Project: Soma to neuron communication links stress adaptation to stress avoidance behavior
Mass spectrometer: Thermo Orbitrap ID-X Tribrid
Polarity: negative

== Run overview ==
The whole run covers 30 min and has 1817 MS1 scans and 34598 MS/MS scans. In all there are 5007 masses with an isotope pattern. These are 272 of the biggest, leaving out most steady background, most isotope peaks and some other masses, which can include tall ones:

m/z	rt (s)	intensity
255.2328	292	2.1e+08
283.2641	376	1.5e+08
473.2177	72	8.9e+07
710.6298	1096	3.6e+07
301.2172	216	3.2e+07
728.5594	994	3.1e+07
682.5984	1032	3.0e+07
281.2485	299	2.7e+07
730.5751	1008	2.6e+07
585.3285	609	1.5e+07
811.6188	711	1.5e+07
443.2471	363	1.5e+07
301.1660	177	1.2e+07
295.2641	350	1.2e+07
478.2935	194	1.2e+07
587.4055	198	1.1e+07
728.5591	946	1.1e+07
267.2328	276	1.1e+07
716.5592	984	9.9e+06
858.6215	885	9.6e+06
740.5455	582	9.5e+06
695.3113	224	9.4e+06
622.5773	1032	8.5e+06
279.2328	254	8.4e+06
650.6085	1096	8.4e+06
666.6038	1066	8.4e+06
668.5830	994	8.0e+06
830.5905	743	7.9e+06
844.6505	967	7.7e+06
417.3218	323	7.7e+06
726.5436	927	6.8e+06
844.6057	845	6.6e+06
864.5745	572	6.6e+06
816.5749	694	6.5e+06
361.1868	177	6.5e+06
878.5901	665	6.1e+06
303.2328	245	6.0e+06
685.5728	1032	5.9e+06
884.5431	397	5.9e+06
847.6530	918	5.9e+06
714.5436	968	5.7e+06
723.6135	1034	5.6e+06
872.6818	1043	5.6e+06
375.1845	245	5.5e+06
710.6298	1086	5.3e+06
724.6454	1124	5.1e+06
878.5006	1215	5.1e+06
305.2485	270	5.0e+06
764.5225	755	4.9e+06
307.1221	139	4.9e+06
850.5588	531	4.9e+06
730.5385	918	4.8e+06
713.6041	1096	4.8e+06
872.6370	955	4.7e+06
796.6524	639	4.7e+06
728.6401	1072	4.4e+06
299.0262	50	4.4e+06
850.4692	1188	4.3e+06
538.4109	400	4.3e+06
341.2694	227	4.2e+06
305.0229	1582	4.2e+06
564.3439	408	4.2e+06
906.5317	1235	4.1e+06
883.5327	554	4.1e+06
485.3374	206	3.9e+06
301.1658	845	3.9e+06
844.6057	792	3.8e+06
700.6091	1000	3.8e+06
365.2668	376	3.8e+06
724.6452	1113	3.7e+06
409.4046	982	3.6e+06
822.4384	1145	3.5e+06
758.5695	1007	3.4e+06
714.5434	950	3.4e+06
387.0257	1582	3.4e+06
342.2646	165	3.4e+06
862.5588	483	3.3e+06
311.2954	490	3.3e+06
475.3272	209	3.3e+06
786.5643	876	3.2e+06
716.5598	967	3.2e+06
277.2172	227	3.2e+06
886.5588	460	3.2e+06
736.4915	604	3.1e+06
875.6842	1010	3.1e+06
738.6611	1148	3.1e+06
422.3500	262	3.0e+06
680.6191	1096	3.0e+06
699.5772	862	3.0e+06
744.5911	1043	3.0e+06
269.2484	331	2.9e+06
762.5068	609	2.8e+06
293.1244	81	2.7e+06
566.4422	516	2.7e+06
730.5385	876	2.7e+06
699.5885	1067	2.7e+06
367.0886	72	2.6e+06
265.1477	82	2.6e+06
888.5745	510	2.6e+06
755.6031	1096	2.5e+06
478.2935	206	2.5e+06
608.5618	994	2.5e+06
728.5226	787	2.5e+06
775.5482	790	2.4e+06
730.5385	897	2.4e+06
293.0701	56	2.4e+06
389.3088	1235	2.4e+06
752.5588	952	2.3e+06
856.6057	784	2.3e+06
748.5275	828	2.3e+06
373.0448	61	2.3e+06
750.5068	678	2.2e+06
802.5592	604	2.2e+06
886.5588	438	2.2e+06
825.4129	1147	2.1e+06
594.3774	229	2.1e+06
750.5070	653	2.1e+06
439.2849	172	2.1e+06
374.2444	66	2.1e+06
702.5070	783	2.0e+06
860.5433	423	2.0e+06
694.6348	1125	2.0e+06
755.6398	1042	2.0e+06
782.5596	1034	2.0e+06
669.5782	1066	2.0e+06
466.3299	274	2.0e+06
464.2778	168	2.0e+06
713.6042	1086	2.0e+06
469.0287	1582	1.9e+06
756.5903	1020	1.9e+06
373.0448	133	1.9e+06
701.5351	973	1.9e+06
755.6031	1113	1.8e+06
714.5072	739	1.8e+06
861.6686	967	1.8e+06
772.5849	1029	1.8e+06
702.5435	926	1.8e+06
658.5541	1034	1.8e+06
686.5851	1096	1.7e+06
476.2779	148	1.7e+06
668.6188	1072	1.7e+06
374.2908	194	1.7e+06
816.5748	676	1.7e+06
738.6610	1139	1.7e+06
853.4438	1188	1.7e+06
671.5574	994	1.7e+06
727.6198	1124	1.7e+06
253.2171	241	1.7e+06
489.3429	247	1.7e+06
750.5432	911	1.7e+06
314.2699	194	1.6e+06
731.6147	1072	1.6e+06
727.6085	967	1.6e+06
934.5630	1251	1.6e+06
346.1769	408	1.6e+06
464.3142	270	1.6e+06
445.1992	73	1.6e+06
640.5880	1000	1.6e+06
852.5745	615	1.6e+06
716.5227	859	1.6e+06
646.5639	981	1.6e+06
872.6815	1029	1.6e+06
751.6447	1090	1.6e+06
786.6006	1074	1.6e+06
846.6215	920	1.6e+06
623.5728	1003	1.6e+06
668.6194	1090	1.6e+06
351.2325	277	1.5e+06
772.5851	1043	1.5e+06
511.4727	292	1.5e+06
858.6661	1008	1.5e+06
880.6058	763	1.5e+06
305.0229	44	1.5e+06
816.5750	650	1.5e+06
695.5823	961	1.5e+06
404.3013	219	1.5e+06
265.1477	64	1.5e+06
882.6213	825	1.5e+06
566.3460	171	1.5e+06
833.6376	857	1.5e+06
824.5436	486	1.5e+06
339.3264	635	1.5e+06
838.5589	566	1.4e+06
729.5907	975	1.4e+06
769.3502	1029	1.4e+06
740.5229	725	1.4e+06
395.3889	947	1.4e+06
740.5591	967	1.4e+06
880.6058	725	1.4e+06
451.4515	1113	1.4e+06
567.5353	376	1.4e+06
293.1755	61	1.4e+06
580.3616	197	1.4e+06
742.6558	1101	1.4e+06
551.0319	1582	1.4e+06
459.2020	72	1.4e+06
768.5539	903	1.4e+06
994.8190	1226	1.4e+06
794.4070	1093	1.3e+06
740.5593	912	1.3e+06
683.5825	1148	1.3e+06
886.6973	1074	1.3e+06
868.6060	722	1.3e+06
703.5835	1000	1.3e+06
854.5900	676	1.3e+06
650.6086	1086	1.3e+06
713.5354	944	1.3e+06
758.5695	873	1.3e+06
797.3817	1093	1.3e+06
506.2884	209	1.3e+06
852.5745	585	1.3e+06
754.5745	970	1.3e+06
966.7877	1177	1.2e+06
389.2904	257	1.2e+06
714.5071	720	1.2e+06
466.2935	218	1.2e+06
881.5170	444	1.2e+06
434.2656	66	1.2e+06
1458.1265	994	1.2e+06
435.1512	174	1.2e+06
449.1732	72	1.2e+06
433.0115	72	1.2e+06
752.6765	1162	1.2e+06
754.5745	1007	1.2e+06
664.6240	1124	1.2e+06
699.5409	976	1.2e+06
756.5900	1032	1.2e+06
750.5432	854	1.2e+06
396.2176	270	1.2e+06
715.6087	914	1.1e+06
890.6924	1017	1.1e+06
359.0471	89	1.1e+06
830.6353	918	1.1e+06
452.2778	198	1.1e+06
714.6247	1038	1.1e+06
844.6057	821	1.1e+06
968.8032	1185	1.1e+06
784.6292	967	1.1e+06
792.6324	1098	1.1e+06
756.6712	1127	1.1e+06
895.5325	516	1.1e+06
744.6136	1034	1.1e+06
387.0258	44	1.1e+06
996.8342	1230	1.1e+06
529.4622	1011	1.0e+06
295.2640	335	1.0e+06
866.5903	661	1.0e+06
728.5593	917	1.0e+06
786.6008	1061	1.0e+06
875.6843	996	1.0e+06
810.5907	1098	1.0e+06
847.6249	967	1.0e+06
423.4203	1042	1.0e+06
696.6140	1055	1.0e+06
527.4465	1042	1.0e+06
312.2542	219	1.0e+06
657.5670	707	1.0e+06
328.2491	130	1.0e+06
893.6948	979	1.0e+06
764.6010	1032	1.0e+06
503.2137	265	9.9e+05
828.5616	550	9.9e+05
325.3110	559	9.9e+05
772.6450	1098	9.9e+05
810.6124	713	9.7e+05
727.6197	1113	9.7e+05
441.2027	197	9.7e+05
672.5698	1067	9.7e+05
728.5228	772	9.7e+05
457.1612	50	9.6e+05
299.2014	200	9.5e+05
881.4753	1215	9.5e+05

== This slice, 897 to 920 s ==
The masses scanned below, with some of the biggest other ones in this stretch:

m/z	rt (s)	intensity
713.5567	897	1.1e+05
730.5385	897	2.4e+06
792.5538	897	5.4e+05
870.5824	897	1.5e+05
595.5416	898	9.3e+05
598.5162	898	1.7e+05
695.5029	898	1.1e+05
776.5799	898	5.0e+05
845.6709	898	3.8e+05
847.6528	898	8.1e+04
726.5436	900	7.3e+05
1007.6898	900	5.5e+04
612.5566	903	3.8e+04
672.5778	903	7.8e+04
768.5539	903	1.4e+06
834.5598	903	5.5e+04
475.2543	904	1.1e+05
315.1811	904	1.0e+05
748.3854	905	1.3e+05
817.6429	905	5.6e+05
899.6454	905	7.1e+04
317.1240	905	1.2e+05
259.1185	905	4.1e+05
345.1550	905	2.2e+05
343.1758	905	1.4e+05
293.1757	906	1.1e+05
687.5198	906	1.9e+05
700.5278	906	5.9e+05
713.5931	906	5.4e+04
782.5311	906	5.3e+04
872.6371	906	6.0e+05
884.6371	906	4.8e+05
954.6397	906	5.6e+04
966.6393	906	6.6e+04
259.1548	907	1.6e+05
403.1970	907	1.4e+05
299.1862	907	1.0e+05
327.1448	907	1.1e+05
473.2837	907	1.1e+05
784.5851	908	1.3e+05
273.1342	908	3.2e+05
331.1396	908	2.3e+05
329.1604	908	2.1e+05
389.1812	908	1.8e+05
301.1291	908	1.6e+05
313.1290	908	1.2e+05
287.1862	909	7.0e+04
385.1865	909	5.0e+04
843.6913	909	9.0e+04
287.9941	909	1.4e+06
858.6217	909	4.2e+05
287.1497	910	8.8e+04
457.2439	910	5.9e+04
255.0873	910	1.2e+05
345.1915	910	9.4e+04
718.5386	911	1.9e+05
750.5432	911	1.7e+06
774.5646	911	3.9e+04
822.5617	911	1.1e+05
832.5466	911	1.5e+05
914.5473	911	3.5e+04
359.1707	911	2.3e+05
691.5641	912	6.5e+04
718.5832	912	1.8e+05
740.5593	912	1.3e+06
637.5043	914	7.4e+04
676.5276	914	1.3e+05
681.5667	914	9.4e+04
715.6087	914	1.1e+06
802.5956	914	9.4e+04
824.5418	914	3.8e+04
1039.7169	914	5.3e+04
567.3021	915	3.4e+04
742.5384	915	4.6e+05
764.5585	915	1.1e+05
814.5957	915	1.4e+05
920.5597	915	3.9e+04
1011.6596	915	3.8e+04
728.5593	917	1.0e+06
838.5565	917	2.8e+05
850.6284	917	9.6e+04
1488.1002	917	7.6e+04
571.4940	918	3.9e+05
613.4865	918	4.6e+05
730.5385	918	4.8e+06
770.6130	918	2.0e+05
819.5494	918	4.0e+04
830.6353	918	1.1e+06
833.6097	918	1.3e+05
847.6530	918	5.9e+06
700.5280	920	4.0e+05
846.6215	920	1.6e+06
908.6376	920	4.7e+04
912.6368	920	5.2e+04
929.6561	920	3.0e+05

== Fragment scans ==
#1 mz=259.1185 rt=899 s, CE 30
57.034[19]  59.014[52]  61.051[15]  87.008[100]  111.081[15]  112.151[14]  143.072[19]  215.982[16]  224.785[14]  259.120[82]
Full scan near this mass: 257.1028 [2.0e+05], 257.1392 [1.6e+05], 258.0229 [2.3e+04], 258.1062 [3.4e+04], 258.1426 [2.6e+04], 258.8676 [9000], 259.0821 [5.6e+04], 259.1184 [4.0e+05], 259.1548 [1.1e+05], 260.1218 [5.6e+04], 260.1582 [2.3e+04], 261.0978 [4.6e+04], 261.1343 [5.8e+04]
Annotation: Ion formula C12H19O6-; adduct and structure open.
Annotated peaks:
- m/z 57.034 C3H5O-
- m/z 59.014 C2H3O2-
- m/z 87.008 C3H3O3-
- m/z 111.081 C7H11O-
- m/z 143.072 C7H11O3-
- m/z 259.120 C12H19O6- precursor

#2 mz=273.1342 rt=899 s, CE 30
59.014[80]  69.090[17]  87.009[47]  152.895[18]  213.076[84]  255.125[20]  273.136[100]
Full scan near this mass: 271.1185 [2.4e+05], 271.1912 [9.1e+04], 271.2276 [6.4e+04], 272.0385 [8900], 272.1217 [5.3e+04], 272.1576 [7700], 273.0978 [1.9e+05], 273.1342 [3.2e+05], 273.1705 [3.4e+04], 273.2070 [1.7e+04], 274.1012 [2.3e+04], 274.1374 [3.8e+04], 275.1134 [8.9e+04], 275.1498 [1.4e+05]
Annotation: Ion formula C13H21O6-; adduct and structure open.
Annotated peaks:
- m/z 59.014 C2H3O2-
- m/z 87.009 C3H3O3-
- m/z 213.076 C10H13O5- (loss of C3H8O)
- m/z 255.125 C13H19O5- (loss of H2O)
- m/z 273.136 C13H21O6- precursor

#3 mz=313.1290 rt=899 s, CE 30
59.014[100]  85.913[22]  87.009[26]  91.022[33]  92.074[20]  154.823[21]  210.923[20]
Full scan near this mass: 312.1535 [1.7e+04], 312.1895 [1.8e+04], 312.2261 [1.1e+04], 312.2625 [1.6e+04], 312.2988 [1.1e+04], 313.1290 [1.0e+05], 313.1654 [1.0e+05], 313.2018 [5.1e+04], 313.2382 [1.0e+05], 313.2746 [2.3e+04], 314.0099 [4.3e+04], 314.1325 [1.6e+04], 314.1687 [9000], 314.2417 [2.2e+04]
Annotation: Ion formula C15H21O7-; adduct and structure open. Another ion of the same compound would help confirm this.
Annotated peaks:
- m/z 59.014 C2H3O2-
- m/z 87.009 C3H3O3-

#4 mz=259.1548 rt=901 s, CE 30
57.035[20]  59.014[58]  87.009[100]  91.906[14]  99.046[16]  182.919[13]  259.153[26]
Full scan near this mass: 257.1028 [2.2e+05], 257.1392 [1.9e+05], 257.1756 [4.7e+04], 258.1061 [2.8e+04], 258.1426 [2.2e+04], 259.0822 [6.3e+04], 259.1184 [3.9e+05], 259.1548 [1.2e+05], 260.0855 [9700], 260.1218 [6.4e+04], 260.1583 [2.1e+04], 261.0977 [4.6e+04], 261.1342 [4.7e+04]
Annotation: Ion formula C13H23O5-; adduct and structure open.
Annotated peaks:
- m/z 57.035 C3H5O-
- m/z 59.014 C2H3O2-
- m/z 87.009 C3H3O3-
- m/z 99.046 C5H7O2-
- m/z 259.153 C13H23O5- precursor

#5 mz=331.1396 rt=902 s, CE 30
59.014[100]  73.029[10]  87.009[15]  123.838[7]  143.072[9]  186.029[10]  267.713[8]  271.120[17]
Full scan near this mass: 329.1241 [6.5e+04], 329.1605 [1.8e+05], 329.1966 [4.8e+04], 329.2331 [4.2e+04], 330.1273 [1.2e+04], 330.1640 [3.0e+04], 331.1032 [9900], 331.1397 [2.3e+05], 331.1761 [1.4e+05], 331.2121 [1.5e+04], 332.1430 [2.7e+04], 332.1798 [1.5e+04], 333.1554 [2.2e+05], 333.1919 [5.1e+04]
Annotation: Ion formula C15H23O8-; adduct and structure open.
Annotated peaks:
- m/z 59.014 C2H3O2-
- m/z 73.029 C3H5O2-
- m/z 87.009 C3H3O3-
- m/z 143.072 C7H11O3-

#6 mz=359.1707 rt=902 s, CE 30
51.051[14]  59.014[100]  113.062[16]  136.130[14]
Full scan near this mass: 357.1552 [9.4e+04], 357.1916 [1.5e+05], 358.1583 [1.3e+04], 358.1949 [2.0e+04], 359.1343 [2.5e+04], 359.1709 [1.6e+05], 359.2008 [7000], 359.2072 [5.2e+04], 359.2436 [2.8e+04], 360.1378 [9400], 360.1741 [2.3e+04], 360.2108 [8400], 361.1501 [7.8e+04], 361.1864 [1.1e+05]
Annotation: Ion formula C17H27O8-; adduct and structure open.
Annotated peaks:
- m/z 59.014 C2H3O2-

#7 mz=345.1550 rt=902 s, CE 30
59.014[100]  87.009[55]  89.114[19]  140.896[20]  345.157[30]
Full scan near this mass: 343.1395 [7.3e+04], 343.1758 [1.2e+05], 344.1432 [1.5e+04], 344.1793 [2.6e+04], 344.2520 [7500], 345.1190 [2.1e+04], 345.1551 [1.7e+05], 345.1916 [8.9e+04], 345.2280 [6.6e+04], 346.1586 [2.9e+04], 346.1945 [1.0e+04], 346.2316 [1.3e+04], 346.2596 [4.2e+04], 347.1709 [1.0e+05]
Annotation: Ion formula C16H25O8-; adduct and structure open.
Annotated peaks:
- m/z 59.014 C2H3O2-
- m/z 87.009 C3H3O3-
- m/z 345.157 C16H25O8- precursor

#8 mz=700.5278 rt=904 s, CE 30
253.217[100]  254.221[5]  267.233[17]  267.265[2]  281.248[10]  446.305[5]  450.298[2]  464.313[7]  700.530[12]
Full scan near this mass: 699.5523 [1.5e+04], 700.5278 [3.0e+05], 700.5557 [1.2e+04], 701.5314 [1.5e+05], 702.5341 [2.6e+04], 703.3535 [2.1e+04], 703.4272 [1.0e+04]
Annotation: Ion C39H75NO7P-, likely [M-H]- of C39H76NO7P; structure open. Likely class: Glycerophospholipids.
Annotated peaks:
- m/z 253.217 C16H29O2-
- m/z 267.233 C17H31O2-
- m/z 281.248 C18H33O2-
- m/z 446.305 C23H45NO5P-
- m/z 700.530 C39H75NO7P- precursor

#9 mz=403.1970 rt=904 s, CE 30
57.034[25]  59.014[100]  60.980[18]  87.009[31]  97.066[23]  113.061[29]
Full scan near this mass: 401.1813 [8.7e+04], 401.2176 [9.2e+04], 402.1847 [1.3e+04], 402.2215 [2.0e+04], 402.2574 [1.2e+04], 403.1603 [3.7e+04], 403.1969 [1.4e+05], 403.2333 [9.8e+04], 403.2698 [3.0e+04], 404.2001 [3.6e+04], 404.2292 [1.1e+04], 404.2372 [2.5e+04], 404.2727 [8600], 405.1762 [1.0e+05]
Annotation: Ion formula C19H31O9-; adduct and structure open.
Annotated peaks:
- m/z 57.034 C3H5O-
- m/z 59.014 C2H3O2-
- m/z 87.009 C3H3O3-
- m/z 97.066 C6H9O-
- m/z 113.061 C6H9O2-

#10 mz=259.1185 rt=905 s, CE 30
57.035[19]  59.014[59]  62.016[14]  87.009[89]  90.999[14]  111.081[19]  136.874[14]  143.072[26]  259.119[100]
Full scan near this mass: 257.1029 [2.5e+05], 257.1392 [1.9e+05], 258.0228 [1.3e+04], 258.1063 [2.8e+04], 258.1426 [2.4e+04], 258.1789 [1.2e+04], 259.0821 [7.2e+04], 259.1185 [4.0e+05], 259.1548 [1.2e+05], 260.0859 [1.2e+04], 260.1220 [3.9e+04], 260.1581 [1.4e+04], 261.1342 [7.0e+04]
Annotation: Ion formula C12H19O6-; adduct and structure open.
Annotated peaks:
- m/z 57.035 C3H5O-
- m/z 59.014 C2H3O2-
- m/z 87.009 C3H3O3-
- m/z 111.081 C7H11O-
- m/z 143.072 C7H11O3-
- m/z 259.119 C12H19O6- precursor

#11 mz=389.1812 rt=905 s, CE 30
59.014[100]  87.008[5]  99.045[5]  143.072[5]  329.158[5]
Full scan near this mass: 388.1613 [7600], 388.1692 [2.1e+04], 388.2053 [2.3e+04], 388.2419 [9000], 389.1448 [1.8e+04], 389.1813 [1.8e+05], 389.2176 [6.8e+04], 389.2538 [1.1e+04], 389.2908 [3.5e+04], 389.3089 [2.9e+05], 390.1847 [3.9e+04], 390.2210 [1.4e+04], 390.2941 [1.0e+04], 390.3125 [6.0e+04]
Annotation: Ion formula C18H29O9-; adduct and structure open.
Annotated peaks:
- m/z 59.014 C2H3O2-
- m/z 87.008 C3H3O3-
- m/z 99.045 C5H7O2-
- m/z 143.072 C7H11O3-

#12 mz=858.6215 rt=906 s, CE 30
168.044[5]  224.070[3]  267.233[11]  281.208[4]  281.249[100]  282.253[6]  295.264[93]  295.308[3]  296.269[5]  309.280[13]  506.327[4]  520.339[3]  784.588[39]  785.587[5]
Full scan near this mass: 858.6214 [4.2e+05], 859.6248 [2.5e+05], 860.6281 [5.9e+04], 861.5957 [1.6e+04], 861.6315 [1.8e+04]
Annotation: Lipid: PC 18:1_19:1 (C45H86NO8P, [M+CH3COO]-). Chain lengths come from the fragments; sn-positions and double-bond positions are open.
Annotated peaks:
- m/z 168.044 C4H11NO4P-
- m/z 267.233 C17H31O2-
- m/z 281.249 C18H33O2-
- m/z 295.264 C19H35O2-
- m/z 309.280 C20H37O2-
- m/z 784.588 C44H83NO8P- (loss of C3H6O2)

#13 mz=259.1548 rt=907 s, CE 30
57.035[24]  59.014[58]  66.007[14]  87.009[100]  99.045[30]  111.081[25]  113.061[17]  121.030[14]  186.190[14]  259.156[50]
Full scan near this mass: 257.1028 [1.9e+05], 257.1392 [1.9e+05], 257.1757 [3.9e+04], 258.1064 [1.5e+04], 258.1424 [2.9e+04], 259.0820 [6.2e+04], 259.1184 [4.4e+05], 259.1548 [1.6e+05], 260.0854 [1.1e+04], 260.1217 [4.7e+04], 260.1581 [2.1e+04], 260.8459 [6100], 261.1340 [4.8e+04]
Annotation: Ion formula C13H23O5-; adduct and structure open.
Annotated peaks:
- m/z 57.035 C3H5O-
- m/z 59.014 C2H3O2-
- m/z 87.009 C3H3O3-
- m/z 99.045 C5H7O2-
- m/z 111.081 C7H11O-
- m/z 113.061 C6H9O2-
- m/z 121.030 C7H5O2-
- m/z 259.156 C13H23O5- precursor

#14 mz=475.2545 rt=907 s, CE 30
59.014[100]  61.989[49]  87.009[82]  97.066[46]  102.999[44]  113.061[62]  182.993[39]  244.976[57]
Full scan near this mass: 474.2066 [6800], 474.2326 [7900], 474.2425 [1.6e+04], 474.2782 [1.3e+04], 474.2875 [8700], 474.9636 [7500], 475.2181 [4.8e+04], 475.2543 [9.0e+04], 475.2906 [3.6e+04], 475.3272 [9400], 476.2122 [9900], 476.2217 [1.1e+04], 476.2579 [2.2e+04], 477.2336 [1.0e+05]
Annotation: Ion formula C23H39O10-; adduct and structure open. A better scan would help confirm this. The spectrum may be mixed.
Annotated peaks:
- m/z 59.014 C2H3O2-
- m/z 87.009 C3H3O3-
- m/z 97.066 C6H9O-
- m/z 113.061 C6H9O2-

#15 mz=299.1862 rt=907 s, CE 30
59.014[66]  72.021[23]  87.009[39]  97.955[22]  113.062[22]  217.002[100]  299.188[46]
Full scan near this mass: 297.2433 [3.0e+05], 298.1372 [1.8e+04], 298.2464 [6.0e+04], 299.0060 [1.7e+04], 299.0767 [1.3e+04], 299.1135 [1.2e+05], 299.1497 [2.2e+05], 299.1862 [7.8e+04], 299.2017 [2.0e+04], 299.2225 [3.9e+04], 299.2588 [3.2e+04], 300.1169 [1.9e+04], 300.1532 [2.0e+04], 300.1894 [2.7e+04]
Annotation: Ion formula C16H27O5-; adduct and structure open. A better scan would help confirm this. The spectrum may be mixed.

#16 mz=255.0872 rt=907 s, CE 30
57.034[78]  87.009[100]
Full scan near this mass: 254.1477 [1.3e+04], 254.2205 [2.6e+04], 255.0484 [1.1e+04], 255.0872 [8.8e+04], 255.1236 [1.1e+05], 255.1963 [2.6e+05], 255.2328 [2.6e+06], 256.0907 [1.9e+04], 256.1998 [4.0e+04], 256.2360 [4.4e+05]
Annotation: Ion formula C12H15O6-; adduct and structure open.
Annotated peaks:
- m/z 57.034 C3H5O-
- m/z 87.009 C3H3O3-

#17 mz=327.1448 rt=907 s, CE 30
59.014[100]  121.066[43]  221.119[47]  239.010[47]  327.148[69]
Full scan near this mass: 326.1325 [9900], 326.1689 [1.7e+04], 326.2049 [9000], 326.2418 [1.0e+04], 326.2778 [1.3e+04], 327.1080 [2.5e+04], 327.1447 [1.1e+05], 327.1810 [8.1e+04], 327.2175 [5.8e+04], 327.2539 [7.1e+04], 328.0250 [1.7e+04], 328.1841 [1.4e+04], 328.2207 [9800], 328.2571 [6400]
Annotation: Tentative composition C16H23O7-. A better scan would help confirm this. The spectrum may be mixed.
Annotated peaks:
- m/z 59.014 C2H3O2-
- m/z 121.066 C8H9O-
- m/z 221.119 C13H17O3-
- m/z 327.148 C16H23O7- precursor

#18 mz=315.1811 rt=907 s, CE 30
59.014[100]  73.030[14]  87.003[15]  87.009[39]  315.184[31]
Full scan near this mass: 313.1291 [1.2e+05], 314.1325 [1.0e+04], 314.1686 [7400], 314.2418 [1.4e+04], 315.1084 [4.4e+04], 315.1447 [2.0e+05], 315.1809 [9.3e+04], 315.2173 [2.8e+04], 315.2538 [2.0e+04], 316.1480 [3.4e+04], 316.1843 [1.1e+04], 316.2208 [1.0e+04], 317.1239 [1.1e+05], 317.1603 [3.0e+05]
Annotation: Ion formula C16H27O6-; adduct and structure open.
Annotated peaks:
- m/z 59.014 C2H3O2-
- m/z 73.030 C3H5O2-
- m/z 87.009 C3H3O3-
- m/z 315.184 C16H27O6- precursor

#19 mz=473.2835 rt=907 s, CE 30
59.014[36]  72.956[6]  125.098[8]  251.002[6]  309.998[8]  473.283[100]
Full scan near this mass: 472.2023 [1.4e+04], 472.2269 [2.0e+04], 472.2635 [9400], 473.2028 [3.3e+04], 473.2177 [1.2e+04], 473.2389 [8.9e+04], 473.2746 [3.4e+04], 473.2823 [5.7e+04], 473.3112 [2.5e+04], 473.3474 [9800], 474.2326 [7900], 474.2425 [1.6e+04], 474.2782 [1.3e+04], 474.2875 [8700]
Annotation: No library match. No confident formula. The spectrum may be mixed.

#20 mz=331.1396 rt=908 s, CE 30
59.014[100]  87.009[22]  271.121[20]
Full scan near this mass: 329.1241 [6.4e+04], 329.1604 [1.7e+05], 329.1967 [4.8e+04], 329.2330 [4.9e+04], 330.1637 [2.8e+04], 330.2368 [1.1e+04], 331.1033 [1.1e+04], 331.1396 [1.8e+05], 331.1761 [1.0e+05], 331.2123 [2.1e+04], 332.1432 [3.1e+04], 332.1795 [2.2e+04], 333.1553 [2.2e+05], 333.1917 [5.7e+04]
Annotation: Ion formula C15H23O8-; adduct and structure open.
Annotated peaks:
- m/z 59.014 C2H3O2-
- m/z 87.009 C3H3O3-

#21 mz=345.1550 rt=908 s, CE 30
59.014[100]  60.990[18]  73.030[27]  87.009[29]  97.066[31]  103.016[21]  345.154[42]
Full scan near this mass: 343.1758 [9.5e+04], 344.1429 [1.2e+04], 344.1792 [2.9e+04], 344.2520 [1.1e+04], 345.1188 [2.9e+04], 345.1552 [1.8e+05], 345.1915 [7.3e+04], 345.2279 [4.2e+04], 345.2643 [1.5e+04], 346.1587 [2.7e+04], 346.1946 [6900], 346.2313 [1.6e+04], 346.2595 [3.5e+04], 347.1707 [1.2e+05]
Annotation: Tentative composition C16H25O8-.
Annotated peaks:
- m/z 59.014 C2H3O2-
- m/z 73.030 C3H5O2-
- m/z 87.009 C3H3O3-
- m/z 97.066 C6H9O-
- m/z 345.154 C16H25O8- precursor

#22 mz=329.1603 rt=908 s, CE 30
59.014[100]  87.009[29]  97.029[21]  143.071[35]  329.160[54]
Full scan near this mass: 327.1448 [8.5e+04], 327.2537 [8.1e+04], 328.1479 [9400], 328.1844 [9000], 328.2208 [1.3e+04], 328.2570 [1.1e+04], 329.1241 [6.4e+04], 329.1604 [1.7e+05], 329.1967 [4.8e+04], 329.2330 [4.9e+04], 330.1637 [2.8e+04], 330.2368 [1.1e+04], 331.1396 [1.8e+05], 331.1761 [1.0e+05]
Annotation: Tentative composition C16H25O7-. A better scan would help confirm this.
Annotated peaks:
- m/z 59.014 C2H3O2-
- m/z 87.009 C3H3O3-
- m/z 97.029 C5H5O2-
- m/z 143.071 C7H11O3-
- m/z 329.160 C16H25O7- precursor

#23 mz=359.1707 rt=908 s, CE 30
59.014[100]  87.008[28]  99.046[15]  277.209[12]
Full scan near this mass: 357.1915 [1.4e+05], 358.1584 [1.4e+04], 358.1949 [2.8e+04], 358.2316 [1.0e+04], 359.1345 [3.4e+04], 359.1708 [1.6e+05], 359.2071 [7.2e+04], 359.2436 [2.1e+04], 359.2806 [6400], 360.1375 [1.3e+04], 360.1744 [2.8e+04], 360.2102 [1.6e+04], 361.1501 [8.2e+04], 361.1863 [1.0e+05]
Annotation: Ion formula C17H27O8-; adduct and structure open.
Annotated peaks:
- m/z 59.014 C2H3O2-
- m/z 87.008 C3H3O3-
- m/z 99.046 C5H7O2-

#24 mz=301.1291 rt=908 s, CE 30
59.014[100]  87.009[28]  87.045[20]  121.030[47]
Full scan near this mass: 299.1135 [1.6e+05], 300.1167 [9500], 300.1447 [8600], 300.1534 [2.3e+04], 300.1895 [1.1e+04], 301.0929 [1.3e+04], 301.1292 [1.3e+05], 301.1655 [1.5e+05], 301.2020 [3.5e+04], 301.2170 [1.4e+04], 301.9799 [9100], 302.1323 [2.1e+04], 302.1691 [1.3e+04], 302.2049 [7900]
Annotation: Tentative composition C14H21O7-. The spectrum may be mixed.
Annotated peaks:
- m/z 59.014 C2H3O2-
- m/z 87.009 C3H3O3-
- m/z 87.045 C4H7O2-
- m/z 121.030 C7H5O2-

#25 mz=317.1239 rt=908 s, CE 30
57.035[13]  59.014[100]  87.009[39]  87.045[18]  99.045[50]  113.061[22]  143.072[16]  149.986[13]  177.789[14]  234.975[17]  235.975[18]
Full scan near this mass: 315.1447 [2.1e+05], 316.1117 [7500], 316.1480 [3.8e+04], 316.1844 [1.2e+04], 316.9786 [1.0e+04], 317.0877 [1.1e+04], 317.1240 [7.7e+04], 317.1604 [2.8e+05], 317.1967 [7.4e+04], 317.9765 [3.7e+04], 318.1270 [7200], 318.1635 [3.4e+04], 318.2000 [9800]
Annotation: Ion formula C14H21O8-; adduct and structure open. A better scan would help confirm this. The spectrum may be mixed.
Annotated peaks:
- m/z 57.035 C3H5O-
- m/z 59.014 C2H3O2-
- m/z 87.009 C3H3O3-
- m/z 87.045 C4H7O2-
- m/z 99.045 C5H7O2-
- m/z 113.061 C6H9O2-
- m/z 143.072 C7H11O3-

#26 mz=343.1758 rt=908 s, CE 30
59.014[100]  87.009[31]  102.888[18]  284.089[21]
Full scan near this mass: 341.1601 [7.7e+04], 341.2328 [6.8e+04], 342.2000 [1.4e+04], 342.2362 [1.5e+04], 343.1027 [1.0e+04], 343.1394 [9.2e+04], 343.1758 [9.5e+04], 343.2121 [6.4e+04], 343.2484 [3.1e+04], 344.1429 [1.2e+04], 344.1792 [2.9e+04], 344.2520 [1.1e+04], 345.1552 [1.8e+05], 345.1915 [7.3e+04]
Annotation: Ion formula C17H27O7-; adduct and structure open.
Annotated peaks:
- m/z 59.014 C2H3O2-
- m/z 87.009 C3H3O3-

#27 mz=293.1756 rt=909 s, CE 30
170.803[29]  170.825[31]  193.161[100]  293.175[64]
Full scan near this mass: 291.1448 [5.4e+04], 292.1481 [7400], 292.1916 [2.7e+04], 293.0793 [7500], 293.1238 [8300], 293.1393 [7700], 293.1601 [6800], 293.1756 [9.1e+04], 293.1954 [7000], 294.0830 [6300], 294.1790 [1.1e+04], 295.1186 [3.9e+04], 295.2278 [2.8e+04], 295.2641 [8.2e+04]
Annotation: Ion formula C17H25O4-; adduct and structure open. A better scan would help confirm this.

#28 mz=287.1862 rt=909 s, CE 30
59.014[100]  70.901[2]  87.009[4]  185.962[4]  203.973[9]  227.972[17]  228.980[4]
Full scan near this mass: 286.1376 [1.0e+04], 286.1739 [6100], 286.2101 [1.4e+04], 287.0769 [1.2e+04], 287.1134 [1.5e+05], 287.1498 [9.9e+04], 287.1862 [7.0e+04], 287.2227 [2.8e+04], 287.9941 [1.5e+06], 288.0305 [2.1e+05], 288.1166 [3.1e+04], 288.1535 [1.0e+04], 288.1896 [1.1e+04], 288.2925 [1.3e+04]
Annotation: Tentative composition C15H27O5-. Another ion of the same compound would help confirm this. The spectrum may be mixed.
Annotated peaks:
- m/z 59.014 C2H3O2-

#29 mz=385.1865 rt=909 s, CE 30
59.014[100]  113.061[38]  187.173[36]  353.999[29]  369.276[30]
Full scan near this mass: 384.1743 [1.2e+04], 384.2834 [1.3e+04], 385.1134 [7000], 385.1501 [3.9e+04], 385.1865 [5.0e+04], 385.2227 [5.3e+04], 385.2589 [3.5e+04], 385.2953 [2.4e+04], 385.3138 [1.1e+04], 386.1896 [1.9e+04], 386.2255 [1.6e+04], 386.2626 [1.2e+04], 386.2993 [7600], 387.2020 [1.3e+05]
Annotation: Tentative composition C19H29O8-. A better scan would help confirm this. The spectrum may be mixed.
Annotated peaks:
- m/z 59.014 C2H3O2-
- m/z 113.061 C6H9O2-

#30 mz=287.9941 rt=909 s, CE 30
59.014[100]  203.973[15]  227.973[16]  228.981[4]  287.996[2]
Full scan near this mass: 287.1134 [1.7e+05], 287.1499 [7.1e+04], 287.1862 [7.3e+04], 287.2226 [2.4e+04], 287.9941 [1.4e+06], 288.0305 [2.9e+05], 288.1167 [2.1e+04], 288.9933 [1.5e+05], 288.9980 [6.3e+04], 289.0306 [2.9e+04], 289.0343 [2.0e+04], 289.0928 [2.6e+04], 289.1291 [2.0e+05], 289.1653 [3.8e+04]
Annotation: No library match. Candidate ion formulas, none certain: C8H8N3O5P2-, score 0.40. Neutral losses: C2H4O2 to 227.973.

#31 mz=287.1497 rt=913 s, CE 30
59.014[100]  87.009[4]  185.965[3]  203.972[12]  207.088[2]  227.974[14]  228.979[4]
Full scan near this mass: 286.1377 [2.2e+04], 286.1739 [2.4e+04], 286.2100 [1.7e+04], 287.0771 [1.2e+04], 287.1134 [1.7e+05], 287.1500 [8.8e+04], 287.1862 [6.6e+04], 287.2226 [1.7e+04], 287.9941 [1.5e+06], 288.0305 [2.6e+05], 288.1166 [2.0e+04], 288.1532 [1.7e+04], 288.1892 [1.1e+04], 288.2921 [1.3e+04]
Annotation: Tentative composition C14H23O6-. The spectrum may be mixed.
Annotated peaks:
- m/z 59.014 C2H3O2-

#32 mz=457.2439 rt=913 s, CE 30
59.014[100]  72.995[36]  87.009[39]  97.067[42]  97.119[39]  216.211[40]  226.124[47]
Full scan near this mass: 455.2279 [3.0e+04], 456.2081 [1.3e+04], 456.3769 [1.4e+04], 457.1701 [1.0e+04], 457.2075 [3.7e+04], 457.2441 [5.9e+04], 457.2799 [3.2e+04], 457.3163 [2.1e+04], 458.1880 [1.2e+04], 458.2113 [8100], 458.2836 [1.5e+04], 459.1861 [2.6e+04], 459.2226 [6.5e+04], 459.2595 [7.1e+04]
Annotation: Tentative composition C23H37O9-. Another ion of the same compound would help confirm this. The spectrum may be mixed.
Annotated peaks:
- m/z 59.014 C2H3O2-
- m/z 87.009 C3H3O3-
- m/z 97.067 C6H9O-

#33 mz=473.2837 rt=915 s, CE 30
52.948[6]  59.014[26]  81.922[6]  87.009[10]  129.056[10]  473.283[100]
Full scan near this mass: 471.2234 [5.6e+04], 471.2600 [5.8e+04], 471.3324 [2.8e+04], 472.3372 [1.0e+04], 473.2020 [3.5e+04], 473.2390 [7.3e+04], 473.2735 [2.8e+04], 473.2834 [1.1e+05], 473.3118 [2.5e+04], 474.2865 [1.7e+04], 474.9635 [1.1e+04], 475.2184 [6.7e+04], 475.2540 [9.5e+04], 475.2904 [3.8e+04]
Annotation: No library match. No confident formula. The spectrum may be mixed.

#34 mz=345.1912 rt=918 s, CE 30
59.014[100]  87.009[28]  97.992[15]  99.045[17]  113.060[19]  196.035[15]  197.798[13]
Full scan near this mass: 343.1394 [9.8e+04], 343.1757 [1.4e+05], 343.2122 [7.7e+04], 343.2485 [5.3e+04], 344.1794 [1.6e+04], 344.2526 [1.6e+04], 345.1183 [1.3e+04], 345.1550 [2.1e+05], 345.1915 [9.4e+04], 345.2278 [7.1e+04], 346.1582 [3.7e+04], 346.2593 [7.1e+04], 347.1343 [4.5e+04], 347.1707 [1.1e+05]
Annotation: Ion formula C17H29O7-; adduct and structure open.
Annotated peaks:
- m/z 59.014 C2H3O2-
- m/z 87.009 C3H3O3-
- m/z 99.045 C5H7O2-
- m/z 113.060 C6H9O2-

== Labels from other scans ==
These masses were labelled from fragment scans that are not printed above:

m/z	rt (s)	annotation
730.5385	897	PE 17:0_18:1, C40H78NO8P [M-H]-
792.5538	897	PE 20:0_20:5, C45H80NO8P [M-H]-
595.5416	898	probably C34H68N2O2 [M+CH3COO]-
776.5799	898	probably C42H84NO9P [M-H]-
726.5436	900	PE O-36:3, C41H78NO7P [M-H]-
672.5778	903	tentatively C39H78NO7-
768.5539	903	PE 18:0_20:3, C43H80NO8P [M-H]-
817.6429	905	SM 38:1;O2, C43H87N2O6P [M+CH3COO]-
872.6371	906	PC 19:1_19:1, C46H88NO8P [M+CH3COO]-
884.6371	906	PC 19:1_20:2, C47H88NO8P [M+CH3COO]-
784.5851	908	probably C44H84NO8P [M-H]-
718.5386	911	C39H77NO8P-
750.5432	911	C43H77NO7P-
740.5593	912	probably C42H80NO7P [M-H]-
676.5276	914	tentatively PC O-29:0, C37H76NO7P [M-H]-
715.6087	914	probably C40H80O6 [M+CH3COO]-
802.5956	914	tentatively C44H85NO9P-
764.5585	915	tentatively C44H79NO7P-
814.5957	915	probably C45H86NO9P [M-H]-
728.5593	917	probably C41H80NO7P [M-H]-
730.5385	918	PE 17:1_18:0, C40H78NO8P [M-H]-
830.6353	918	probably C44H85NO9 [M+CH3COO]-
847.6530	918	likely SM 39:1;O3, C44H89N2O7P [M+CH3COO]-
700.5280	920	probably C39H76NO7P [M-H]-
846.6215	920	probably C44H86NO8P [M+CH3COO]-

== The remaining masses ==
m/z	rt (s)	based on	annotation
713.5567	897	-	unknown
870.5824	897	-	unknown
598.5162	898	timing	probably [M+NO3]- of the molecule that gives 595.5416 (C34H68N2O2)
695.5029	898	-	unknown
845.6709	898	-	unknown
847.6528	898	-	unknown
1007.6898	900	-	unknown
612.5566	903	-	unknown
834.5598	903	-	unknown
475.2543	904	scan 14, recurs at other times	probably C23H39O10- (the spectrum may be mixed) (perhaps background, or a peak's tail)
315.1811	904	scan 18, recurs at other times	C16H27O6- (perhaps background, or a peak's tail)
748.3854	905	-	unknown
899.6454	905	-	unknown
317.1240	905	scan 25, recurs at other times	probably C14H21O8- (the spectrum may be mixed) (perhaps background, or a peak's tail)
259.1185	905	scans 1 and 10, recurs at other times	C12H19O6- (perhaps background, or a peak's tail)
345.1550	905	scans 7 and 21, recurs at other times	C16H25O8- (perhaps background, or a peak's tail)
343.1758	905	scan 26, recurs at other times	C17H27O7- (perhaps background, or a peak's tail)
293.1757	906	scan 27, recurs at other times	probably C17H25O4- (perhaps background, or a peak's tail)
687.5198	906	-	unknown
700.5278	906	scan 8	probably C39H76NO7P [M-H]-
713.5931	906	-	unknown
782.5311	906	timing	probably [M-H+CH3COONa]- of the molecule that gives 700.5278 (C39H76NO7P)
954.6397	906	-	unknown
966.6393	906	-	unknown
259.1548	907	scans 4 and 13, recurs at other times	C13H23O5- (perhaps background, or a peak's tail)
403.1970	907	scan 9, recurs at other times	C19H31O9- (perhaps background, or a peak's tail)
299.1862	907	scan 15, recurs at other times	probably C16H27O5- (the spectrum may be mixed) (perhaps background, or a peak's tail)
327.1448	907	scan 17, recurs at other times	tentatively C16H23O7- (the spectrum may be mixed) (perhaps background, or a peak's tail)
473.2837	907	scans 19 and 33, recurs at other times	unknown (perhaps background, or a peak's tail)
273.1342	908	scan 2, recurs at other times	C13H21O6- (perhaps background, or a peak's tail)
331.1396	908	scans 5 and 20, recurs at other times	C15H23O8- (perhaps background, or a peak's tail)
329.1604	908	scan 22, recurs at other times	tentatively C16H25O7- (perhaps background, or a peak's tail)
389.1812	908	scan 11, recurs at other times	C18H29O9- (perhaps background, or a peak's tail)
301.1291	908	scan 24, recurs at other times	tentatively C14H21O7- (the spectrum may be mixed) (perhaps background, or a peak's tail)
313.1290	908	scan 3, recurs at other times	probably C15H21O7- (perhaps background, or a peak's tail)
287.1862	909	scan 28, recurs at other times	tentatively C15H27O5- (the spectrum may be mixed) (perhaps background, or a peak's tail)
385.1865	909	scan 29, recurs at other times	tentatively C19H29O8- (the spectrum may be mixed) (perhaps background, or a peak's tail)
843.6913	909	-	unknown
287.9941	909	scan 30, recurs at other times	unknown (perhaps background, or a peak's tail)
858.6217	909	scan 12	PC 18:1_19:1, C45H86NO8P [M+CH3COO]-
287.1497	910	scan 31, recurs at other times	tentatively C14H23O6- (the spectrum may be mixed) (perhaps background, or a peak's tail)
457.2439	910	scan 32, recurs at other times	tentatively C23H37O9- (the spectrum may be mixed) (perhaps background, or a peak's tail)
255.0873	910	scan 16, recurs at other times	C12H15O6- (perhaps background, or a peak's tail)
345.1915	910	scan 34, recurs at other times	C17H29O7- (perhaps background, or a peak's tail)
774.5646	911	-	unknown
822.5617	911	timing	probably [M-H+CH3COONa]- of the molecule that gives 740.5593 (C42H80NO7P)
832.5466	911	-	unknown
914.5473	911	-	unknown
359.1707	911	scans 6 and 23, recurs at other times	C17H27O8- (perhaps background, or a peak's tail)
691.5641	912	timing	probably [M+Cl]- of the molecule that gives 715.6087 (C40H80O6)
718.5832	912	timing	probably [M+NO3]- of the molecule that gives 715.6087 (C40H80O6)
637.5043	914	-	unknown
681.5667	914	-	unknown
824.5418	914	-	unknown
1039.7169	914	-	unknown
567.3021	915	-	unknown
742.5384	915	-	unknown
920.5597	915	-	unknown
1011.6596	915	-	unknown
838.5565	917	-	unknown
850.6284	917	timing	probably [M+NO3]- of the molecule that gives 847.6530 (likely SM 39:1;O3)
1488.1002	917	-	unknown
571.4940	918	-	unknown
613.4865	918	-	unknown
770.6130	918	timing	probably [M-H]- of the molecule that gives 830.6353 (C44H85NO9)
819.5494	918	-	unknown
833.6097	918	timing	probably [M+NO3]- of the molecule that gives 830.6353 (C44H85NO9)
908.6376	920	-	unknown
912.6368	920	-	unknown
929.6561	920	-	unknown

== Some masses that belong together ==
- At 898 s, 2 masses probably come from one molecule, C34H68N2O2: 595.5416 [M+CH3COO]- and 598.5162 [M+NO3]-.
- At 906 s, 2 masses probably come from one molecule, C39H76NO7P: 700.5278 [M-H]- and 782.5311 [M-H+CH3COONa]-.
- At 912 s, 2 masses probably come from one molecule, C42H80NO7P: 740.5593 [M-H]- and 822.5617 [M-H+CH3COONa]-.
- At 914 s, 3 masses probably come from one molecule, C40H80O6: 715.6087 [M+CH3COO]-, 691.5641 [M+Cl]- and 718.5832 [M+NO3]-.
- At 918 s, 2 masses probably come from one molecule, likely SM 39:1;O3 (C44H89N2O7P): 847.6530 [M+CH3COO]- and 850.6284 [M+NO3]-.
- At 918 s, 3 masses probably come from one molecule, C44H85NO9: 830.6353 [M+CH3COO]-, 770.6130 [M-H]- and 833.6097 [M+NO3]-.